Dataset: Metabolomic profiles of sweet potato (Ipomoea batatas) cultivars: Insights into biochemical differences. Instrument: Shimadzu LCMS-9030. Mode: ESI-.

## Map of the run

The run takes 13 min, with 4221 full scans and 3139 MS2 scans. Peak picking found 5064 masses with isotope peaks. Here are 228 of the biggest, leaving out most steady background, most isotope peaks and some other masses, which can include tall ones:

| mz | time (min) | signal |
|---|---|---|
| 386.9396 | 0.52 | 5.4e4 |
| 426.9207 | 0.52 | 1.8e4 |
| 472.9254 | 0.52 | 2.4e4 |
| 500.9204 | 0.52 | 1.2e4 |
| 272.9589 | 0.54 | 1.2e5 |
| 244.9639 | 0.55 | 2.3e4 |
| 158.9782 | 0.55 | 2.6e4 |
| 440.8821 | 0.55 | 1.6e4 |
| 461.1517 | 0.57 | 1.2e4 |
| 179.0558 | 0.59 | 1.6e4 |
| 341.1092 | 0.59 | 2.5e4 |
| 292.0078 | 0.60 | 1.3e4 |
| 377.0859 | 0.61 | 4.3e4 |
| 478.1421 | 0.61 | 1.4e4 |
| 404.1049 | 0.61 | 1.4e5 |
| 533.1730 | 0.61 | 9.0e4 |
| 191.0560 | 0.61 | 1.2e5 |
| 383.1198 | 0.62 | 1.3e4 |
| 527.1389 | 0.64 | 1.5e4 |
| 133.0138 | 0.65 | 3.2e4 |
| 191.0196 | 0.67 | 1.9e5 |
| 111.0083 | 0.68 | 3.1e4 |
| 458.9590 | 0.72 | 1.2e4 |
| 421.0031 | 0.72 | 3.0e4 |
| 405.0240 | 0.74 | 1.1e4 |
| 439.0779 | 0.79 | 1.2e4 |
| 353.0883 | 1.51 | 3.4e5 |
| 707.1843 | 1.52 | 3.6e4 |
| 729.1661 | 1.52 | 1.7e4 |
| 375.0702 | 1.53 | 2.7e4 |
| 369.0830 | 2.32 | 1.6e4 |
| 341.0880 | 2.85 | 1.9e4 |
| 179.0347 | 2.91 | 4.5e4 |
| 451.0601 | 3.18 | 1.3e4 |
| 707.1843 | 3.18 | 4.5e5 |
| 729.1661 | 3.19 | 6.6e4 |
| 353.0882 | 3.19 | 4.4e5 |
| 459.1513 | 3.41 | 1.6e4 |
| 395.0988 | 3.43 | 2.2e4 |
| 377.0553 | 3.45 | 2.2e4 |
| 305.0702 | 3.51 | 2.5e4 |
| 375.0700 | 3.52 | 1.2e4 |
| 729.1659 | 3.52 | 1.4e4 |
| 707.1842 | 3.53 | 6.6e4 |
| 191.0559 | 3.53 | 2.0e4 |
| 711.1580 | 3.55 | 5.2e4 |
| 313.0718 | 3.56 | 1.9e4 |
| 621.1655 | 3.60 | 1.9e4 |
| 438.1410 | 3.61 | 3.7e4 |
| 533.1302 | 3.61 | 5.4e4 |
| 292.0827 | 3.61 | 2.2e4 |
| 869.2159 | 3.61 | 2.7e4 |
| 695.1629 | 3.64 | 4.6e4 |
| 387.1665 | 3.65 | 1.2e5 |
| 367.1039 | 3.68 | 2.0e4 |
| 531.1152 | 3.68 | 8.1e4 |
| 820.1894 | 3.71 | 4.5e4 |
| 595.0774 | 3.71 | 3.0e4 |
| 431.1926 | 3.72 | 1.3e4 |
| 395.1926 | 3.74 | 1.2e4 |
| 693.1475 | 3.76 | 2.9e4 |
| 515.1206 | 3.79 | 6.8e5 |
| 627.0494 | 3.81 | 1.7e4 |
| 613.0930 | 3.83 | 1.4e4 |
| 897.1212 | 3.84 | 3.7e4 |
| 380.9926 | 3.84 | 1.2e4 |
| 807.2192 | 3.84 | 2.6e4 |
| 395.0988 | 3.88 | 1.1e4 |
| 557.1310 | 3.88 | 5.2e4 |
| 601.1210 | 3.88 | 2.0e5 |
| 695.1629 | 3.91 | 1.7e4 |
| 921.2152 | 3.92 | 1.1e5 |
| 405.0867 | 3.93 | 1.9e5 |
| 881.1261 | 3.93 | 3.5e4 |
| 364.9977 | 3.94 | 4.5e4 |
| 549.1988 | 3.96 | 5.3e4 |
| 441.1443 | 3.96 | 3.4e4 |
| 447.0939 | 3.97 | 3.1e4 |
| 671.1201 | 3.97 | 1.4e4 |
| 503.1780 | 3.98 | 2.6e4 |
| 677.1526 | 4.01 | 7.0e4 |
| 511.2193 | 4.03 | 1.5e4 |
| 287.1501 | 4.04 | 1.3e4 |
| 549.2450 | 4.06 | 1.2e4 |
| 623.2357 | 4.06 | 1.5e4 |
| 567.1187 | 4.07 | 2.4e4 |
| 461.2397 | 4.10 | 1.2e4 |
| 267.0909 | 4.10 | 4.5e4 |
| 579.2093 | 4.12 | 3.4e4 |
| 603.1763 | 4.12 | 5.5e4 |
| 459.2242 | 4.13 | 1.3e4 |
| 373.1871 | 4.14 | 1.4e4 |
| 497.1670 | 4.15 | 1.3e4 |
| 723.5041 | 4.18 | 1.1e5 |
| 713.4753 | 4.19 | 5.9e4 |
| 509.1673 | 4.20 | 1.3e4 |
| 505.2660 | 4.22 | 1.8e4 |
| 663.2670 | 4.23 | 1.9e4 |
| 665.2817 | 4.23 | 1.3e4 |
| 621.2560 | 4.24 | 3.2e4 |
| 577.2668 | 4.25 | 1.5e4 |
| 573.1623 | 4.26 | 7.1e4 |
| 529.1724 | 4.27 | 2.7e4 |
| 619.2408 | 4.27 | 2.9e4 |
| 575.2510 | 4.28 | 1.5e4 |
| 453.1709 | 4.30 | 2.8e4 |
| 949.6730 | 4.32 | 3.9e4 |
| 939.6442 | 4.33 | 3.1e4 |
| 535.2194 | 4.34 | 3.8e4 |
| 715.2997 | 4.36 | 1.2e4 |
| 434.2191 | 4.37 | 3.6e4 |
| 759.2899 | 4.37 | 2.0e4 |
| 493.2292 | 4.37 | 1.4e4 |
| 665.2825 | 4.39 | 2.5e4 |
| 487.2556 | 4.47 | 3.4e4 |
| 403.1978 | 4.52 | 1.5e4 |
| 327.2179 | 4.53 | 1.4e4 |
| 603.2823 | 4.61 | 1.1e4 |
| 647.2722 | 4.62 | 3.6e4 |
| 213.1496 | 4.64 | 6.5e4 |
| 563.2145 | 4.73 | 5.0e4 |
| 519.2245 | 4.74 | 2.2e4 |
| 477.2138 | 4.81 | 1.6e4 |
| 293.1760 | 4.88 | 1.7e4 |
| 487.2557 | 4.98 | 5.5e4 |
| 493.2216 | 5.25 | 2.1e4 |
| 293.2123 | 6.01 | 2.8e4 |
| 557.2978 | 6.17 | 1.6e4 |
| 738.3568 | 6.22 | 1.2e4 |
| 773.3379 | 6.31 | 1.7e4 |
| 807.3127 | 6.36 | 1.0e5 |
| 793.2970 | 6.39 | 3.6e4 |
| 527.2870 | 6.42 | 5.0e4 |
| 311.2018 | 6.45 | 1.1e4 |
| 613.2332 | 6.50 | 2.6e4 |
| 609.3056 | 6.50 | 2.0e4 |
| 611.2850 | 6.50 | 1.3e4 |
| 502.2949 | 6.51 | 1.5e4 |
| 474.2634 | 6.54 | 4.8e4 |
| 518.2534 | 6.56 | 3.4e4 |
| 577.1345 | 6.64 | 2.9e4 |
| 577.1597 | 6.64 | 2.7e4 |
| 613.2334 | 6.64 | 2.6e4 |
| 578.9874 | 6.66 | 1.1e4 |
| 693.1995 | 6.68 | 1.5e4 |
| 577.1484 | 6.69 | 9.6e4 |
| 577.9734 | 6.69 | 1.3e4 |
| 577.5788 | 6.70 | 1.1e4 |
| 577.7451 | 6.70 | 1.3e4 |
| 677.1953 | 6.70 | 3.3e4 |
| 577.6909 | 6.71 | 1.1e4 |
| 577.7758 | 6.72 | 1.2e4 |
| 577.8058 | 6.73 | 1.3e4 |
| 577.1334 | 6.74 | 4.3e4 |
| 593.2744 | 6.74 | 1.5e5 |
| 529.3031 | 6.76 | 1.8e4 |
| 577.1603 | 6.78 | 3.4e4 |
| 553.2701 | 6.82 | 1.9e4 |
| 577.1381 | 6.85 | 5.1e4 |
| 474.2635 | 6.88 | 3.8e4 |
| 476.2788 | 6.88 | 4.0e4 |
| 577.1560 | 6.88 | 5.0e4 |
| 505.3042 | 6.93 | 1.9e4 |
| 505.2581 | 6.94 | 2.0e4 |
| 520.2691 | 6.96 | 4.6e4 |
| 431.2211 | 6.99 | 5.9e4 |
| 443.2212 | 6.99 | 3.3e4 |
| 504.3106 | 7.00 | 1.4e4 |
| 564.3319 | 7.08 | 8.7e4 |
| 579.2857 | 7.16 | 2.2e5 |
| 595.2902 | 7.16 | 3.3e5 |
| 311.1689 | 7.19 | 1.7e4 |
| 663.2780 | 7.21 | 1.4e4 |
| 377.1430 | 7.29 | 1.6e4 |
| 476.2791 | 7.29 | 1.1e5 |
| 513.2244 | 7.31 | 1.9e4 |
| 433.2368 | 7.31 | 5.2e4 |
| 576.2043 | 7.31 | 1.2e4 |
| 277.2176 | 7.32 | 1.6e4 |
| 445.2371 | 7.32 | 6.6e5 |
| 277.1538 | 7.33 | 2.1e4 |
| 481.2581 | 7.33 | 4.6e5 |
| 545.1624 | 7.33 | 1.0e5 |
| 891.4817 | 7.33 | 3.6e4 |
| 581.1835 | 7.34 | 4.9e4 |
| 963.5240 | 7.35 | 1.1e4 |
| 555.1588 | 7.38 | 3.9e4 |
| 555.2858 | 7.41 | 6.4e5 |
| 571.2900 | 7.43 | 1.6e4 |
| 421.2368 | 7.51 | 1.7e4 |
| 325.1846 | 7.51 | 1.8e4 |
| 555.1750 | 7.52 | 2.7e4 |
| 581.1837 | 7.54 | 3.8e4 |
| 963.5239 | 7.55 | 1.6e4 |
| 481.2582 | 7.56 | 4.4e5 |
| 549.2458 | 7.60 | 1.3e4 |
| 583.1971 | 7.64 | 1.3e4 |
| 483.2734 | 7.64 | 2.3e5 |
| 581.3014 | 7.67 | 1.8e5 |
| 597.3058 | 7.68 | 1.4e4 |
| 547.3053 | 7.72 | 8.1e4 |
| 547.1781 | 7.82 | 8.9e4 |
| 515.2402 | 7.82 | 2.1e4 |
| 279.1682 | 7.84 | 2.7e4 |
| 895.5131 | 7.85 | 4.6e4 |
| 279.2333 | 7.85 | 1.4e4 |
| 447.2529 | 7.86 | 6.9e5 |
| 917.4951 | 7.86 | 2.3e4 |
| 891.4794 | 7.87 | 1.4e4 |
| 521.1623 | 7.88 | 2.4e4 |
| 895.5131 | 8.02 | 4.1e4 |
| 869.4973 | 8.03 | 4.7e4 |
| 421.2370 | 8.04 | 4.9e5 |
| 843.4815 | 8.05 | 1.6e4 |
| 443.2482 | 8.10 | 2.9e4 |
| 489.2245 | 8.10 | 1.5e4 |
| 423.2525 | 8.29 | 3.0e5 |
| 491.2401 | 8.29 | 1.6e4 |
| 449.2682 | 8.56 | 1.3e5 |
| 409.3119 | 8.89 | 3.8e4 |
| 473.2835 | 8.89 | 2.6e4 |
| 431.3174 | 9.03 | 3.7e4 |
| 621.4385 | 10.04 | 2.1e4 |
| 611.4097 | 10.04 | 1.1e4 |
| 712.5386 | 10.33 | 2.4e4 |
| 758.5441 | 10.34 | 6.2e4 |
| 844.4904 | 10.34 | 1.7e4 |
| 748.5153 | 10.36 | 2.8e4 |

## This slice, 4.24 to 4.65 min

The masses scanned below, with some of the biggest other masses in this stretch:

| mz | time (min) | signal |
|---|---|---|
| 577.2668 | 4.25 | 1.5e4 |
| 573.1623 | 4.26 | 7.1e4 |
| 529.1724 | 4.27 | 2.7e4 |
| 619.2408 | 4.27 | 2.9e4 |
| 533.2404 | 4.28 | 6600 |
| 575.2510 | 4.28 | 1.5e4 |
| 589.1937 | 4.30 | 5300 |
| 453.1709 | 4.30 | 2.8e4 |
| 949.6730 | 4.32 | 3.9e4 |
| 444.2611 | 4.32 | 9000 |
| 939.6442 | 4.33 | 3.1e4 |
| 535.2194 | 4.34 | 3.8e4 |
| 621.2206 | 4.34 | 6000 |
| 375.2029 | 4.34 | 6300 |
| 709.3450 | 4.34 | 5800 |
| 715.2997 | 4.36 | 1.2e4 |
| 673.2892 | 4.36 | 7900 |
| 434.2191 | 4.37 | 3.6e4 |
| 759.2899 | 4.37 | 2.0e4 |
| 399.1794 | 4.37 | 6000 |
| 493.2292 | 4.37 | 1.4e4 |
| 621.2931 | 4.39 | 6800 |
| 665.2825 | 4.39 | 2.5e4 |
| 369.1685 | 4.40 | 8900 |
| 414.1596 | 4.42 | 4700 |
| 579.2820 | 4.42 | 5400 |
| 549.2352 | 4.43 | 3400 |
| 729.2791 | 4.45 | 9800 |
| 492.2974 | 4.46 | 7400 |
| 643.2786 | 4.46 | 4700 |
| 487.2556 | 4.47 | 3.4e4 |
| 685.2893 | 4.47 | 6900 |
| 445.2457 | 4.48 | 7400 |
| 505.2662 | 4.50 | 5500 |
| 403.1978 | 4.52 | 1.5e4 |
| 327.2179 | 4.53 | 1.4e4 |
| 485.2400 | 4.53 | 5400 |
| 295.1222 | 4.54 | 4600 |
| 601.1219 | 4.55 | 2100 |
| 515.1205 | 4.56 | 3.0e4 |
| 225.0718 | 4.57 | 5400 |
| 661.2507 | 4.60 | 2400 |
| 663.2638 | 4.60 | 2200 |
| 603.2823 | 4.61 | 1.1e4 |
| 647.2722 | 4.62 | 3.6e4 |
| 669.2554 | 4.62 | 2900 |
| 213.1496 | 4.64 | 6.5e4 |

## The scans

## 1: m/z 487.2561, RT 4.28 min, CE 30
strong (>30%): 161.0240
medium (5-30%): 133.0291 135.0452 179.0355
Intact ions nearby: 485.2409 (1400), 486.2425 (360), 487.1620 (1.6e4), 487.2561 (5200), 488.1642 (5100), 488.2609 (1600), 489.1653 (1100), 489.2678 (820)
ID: Best ion formula, uncertain: C24H39O10-. The spectrum may be mixed.
Peaks: 179.0355 = C9H7O4- | 161.0240 = C9H5O3- | 135.0452 = C8H7O2- | 133.0291 = C8H5O2-

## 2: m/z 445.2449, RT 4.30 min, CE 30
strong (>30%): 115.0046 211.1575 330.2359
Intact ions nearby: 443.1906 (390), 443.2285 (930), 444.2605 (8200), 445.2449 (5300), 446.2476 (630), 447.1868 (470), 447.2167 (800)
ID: Best ion formula, uncertain: C22H37O9-. Another ion of the same compound would help confirm this. Some main peaks are unassigned, so the spectrum may be mixed.

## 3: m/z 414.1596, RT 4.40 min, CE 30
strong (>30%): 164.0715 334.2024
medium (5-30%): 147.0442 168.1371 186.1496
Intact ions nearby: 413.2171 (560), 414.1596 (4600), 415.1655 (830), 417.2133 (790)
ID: Best ion formula, uncertain: C19H28NO7S-.
Peaks: 334.2024 = C19H28NO4- (SO3 lost) | 186.1496 = C10H20NO2- | 164.0715 = C9H10NO2- | 147.0442 = C9H7O2-

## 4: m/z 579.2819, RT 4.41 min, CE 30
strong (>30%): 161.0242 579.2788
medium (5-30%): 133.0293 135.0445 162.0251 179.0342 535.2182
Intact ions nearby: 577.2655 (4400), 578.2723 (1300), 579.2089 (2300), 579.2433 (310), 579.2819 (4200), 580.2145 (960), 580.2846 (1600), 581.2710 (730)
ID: Tentatively CC(C)C1(O)CCC2(C)C(OC3OC(COC(=O)C=Cc4ccc(O)c(O)c4)C(O)C(O)C3O)CCC(C)(O)C2C1 or a related isomer (C30H44O11, [M-H]-).
Chance of each structure for C30H44O11 [M-H]-: CC(C)C1(O)CCC2(C)C(OC3OC(COC(=O)C=Cc4ccc(O)c(O)c4)C(O)C(O)C3O)CCC(C)(O)C2C1: 0.32 | CC(C)C1CCC2(C)C(O)CCC(C)(O)C2C1OC1OC(COC(=O)C=Cc2ccc(O)c(O)c2)C(O)C(O)C1O (in silico): 0.04 | other: 0.64
Peaks: 579.2788 = C30H43O11- precursor | 535.2182 = C27H35O11- (C3H8 lost) | 179.0342 = C9H7O4- | 161.0242 = C9H5O3- | 135.0445 = C8H7O2- | 133.0293 = C8H5O2-

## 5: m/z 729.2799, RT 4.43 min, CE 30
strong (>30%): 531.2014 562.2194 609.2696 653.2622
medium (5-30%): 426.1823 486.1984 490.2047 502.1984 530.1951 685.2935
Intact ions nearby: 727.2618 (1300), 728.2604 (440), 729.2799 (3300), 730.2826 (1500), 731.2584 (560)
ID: Best ion formula, uncertain: C38H41N4O11-.
Peaks: 653.2622 = C36H37N4O8- (C2H4O3 lost) | 502.1984 = C28H28N3O6- | 426.1823 = C26H24N3O3-

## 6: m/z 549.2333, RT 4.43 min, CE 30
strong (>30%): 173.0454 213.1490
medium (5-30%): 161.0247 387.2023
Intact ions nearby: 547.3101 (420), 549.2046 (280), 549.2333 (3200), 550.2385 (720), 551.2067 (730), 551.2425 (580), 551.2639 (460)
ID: Best ion formula, uncertain: C28H37O11-.
Peaks: 387.2023 = C19H31O8- | 213.1490 = C12H21O3- | 173.0454 = C7H9O5- | 161.0247 = C9H5O3-

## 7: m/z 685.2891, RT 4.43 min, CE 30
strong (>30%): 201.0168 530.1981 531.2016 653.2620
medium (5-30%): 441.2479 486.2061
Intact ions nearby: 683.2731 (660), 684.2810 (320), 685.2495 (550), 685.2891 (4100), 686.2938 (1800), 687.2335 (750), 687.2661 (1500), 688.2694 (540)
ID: Likely formula C37H42N4O9 ([M-H]-, ion C37H41N4O9-). Likely class: Tetrapyrroles and derivatives. This scan alone may not settle the call.
Chance of each structure for C37H42N4O9 [M-H]-: C=CC1=C(C)C(Cc2[nH]c(C3c4[nH]c(Cc5[nH]c(C=O)c(C)c5CCOC(C)=O)c(C)c4C(=O)C3C(=O)OC)c(CCC(=O)O)c2C)NC1=O (in silico): 0.14 | other: 0.86
Peaks: 653.2620 = C36H37N4O8- (CH4O lost) | 531.2016 = C31H31O8- | 530.1981 = C34H28NO5- | 486.2061 = C33H28NO3-

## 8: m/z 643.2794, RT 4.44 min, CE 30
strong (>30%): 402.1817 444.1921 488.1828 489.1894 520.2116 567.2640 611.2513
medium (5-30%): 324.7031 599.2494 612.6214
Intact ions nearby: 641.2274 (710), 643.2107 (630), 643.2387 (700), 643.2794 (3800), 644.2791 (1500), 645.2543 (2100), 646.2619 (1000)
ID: Likely formula C35H40N4O8 ([M-H]-, ion C35H39N4O8-).
Peaks: 611.2513 = C34H35N4O7- (CH4O lost) | 599.2494 = C33H35N4O7- (C2H4O lost) | 520.2116 = C33H30NO5- | 489.1894 = C29H29O7- | 488.1828 = C27H26N3O6- | 444.1921 = C26H26N3O4- | 402.1817 = C24H24N3O3-

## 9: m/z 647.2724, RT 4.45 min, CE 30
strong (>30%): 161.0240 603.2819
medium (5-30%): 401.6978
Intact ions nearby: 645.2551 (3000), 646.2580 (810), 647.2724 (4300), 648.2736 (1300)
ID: Best ion formula, uncertain: C33H43O13-. This scan alone may not settle the call.
Peaks: 603.2819 = C32H43O11- (CO2 lost) | 161.0240 = C9H5O3-

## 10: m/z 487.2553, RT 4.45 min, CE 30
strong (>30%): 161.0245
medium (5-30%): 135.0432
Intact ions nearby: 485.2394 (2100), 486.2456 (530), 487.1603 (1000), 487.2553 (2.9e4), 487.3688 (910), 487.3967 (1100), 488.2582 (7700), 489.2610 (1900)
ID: Best ion formula, uncertain: C24H39O10-. Another ion of the same compound would help confirm this.
Peaks: 161.0245 = C9H5O3-

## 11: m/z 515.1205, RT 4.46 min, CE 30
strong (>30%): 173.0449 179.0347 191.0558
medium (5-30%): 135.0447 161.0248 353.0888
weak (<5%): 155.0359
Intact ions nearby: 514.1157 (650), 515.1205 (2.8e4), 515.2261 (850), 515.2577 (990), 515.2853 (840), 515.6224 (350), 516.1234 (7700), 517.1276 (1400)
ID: Likely 3,4-di-O-caffeoylquinic acid, O=C(C=Cc1ccc(O)c(O)c1)OC1CC(O)(C(=O)O)CC(O)C1OC(=O)C=Cc1ccc(O)c(O)c1 (C25H24O12, [M-H]-).
Chance of each structure for C25H24O12 [M-H]-: 3,4-di-O-caffeoylquinic acid, O=C(C=Cc1ccc(O)c(O)c1)OC1CC(O)(C(=O)O)CC(O)C1OC(=O)C=Cc1ccc(O)c(O)c1: 0.70 | Isochlorogenic acid A, O=C(C=Cc1ccc(O)c(O)c1)OC1CC(O)(C(=O)O)CC(OC(=O)C=Cc2ccc(O)c(O)c2)C1O: 0.05 | other: 0.25
Peaks: 353.0888 = C16H17O9- | 191.0558 = C7H11O6- quinate | 179.0347 = C9H7O4- caffeate | 173.0449 = C7H9O5- | 161.0248 = C9H5O3- (*C(=O)C=Cc1ccc(O)c(O)c1) | 135.0447 = C8H7O2- (*C=Cc1ccc(O)c(O)c1)

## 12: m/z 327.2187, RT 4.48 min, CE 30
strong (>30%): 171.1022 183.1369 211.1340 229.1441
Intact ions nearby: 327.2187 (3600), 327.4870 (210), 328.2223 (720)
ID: Tentatively the lipid FA 18:2;O3 (C18H32O5, [M-H]-).
Peaks: 229.1441 = C12H21O4- (C6H10O lost) | 211.1340 = C12H19O3- | 171.1022 = C9H15O3-

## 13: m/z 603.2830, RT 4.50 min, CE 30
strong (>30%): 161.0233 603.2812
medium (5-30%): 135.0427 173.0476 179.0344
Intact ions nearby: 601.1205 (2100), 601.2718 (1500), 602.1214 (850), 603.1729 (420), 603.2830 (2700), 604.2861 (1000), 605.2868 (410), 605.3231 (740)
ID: Appears at about the same time as scan 9, which has this ion among its fragments, so it may be a piece broken off in the ion source. Without that clue: Best ion formula, uncertain: C32H43O11-. Another ion of the same compound would help confirm this.
Peaks: 603.2812 = C32H43O11- precursor | 179.0344 = C9H7O4- | 161.0233 = C9H5O3-

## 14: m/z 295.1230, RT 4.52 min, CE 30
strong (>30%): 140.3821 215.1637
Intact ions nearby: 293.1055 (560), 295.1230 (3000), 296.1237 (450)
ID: Best ion formula, uncertain: C12H23O6S-. This scan alone may not settle the call.
Peaks: 215.1637 = C12H23O3- (SO3 lost)

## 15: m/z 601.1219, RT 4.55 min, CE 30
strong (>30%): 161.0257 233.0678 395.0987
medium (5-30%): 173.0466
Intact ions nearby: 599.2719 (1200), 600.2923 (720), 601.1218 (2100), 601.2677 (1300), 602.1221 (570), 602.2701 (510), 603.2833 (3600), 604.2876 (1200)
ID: The ion is C28H25O15-. This scan alone may not settle the call.

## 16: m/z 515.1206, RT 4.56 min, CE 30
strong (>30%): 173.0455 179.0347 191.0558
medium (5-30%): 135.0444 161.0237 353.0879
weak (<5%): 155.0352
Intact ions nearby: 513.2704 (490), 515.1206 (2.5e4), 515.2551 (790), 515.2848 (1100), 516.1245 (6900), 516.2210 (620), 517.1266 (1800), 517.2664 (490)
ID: Likely 3,4-di-O-caffeoylquinic acid, O=C(C=Cc1ccc(O)c(O)c1)OC1CC(O)(C(=O)O)CC(O)C1OC(=O)C=Cc1ccc(O)c(O)c1 (C25H24O12, [M-H]-).
Chance of each structure for C25H24O12 [M-H]-: 3,4-di-O-caffeoylquinic acid, O=C(C=Cc1ccc(O)c(O)c1)OC1CC(O)(C(=O)O)CC(O)C1OC(=O)C=Cc1ccc(O)c(O)c1: 0.70 | Isochlorogenic acid A, O=C(C=Cc1ccc(O)c(O)c1)OC1CC(O)(C(=O)O)CC(OC(=O)C=Cc2ccc(O)c(O)c2)C1O: 0.05 | other: 0.25
Peaks: 353.0879 = C16H17O9- | 191.0558 = C7H11O6- quinate | 179.0347 = C9H7O4- caffeate | 173.0455 = C7H9O5- | 161.0237 = C9H5O3- (*C(=O)C=Cc1ccc(O)c(O)c1) | 155.0352 = C7H7O4- | 135.0444 = C8H7O2- (*C=Cc1ccc(O)c(O)c1)

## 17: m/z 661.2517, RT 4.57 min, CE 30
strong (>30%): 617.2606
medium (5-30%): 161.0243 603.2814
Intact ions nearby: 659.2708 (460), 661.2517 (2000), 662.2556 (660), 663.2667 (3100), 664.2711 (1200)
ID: Best ion formula, uncertain: C33H41O14-.
Peaks: 617.2606 = C32H41O12- (CO2 lost) | 161.0243 = C9H5O3-

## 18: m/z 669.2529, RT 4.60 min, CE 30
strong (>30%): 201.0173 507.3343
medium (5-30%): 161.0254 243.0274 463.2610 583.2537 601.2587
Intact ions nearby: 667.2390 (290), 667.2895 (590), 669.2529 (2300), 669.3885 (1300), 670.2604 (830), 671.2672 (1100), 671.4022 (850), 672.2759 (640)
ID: Best ion formula, uncertain: C33H42NaO13-. Another ion of the same compound would help confirm this.
Peaks: 243.0274 = C11H8NaO5- | 201.0173 = C9H6NaO4-

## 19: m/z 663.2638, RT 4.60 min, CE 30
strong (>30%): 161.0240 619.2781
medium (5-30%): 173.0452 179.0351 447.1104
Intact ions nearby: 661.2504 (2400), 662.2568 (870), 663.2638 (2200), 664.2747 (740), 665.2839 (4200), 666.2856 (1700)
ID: Likely formula C33H44O14 ([M-H]-, ion C33H43O14-).
Peaks: 619.2781 = C32H43O12- (CO2 lost) | 179.0351 = C9H7O4- | 173.0452 = C7H9O5- | 161.0240 = C9H5O3-

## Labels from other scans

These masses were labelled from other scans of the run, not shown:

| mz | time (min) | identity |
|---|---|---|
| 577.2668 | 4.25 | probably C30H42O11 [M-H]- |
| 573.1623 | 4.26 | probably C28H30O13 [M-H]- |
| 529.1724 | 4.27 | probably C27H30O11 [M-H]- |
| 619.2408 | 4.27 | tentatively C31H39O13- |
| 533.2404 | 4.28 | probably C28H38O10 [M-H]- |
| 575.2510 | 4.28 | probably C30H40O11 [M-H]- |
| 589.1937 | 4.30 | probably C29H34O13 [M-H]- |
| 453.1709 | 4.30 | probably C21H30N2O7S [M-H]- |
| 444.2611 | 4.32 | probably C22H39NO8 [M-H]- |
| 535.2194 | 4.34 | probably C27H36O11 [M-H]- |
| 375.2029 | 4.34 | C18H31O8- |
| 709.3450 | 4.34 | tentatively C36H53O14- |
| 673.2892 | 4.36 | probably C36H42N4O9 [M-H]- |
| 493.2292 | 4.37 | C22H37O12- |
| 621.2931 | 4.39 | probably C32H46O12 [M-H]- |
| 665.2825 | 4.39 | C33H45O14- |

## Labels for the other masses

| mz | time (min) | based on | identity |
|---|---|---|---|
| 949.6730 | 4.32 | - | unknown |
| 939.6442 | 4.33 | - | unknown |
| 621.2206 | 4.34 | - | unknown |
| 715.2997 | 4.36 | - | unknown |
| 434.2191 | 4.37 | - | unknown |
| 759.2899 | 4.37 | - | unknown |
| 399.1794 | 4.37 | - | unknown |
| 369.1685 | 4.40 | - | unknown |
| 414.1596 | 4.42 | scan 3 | tentatively C19H28NO7S- |
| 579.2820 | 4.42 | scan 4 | tentatively CC(C)C1(O)CCC2(C)C(OC3OC(COC(=O)C=Cc4ccc(O)c(O)c4)C(O)C(O)C3O)CCC(C)(O)C2C1 or an isomer, C30H44O11 [M-H]- |
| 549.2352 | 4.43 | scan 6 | tentatively C28H37O11- |
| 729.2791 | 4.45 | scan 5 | tentatively C38H41N4O11- |
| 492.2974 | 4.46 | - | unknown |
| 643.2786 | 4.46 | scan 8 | probably C35H40N4O8 [M-H]- |
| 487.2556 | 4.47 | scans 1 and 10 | tentatively C24H39O10- (the spectrum may be mixed) |
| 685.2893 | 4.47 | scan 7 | probably C37H42N4O9 [M-H]- |
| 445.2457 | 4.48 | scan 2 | tentatively C22H37O9- (the spectrum may be mixed) |
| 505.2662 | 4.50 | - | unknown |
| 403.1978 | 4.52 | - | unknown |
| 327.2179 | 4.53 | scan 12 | tentatively FA 18:2;O3, C18H32O5 [M-H]- |
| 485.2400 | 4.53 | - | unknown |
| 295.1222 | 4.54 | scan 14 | tentatively C12H23O6S- |
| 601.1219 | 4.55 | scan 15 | probably C28H25O15- |
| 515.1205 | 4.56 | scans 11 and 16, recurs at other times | likely 3,4-di-O-caffeoylquinic acid, C25H24O12 [M-H]- (perhaps background, or a peak's tail) |
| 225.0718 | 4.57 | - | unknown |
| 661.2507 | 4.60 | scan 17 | tentatively C33H41O14- |
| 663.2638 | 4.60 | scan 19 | probably C33H44O14 [M-H]- |
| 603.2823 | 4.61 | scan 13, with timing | C32H43O11-, probably an in-source fragment of the molecule that gives 647.2722 (tentatively C33H43O13-) |
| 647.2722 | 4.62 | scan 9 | tentatively C33H43O13- |
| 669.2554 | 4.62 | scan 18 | tentatively C33H42NaO13- |
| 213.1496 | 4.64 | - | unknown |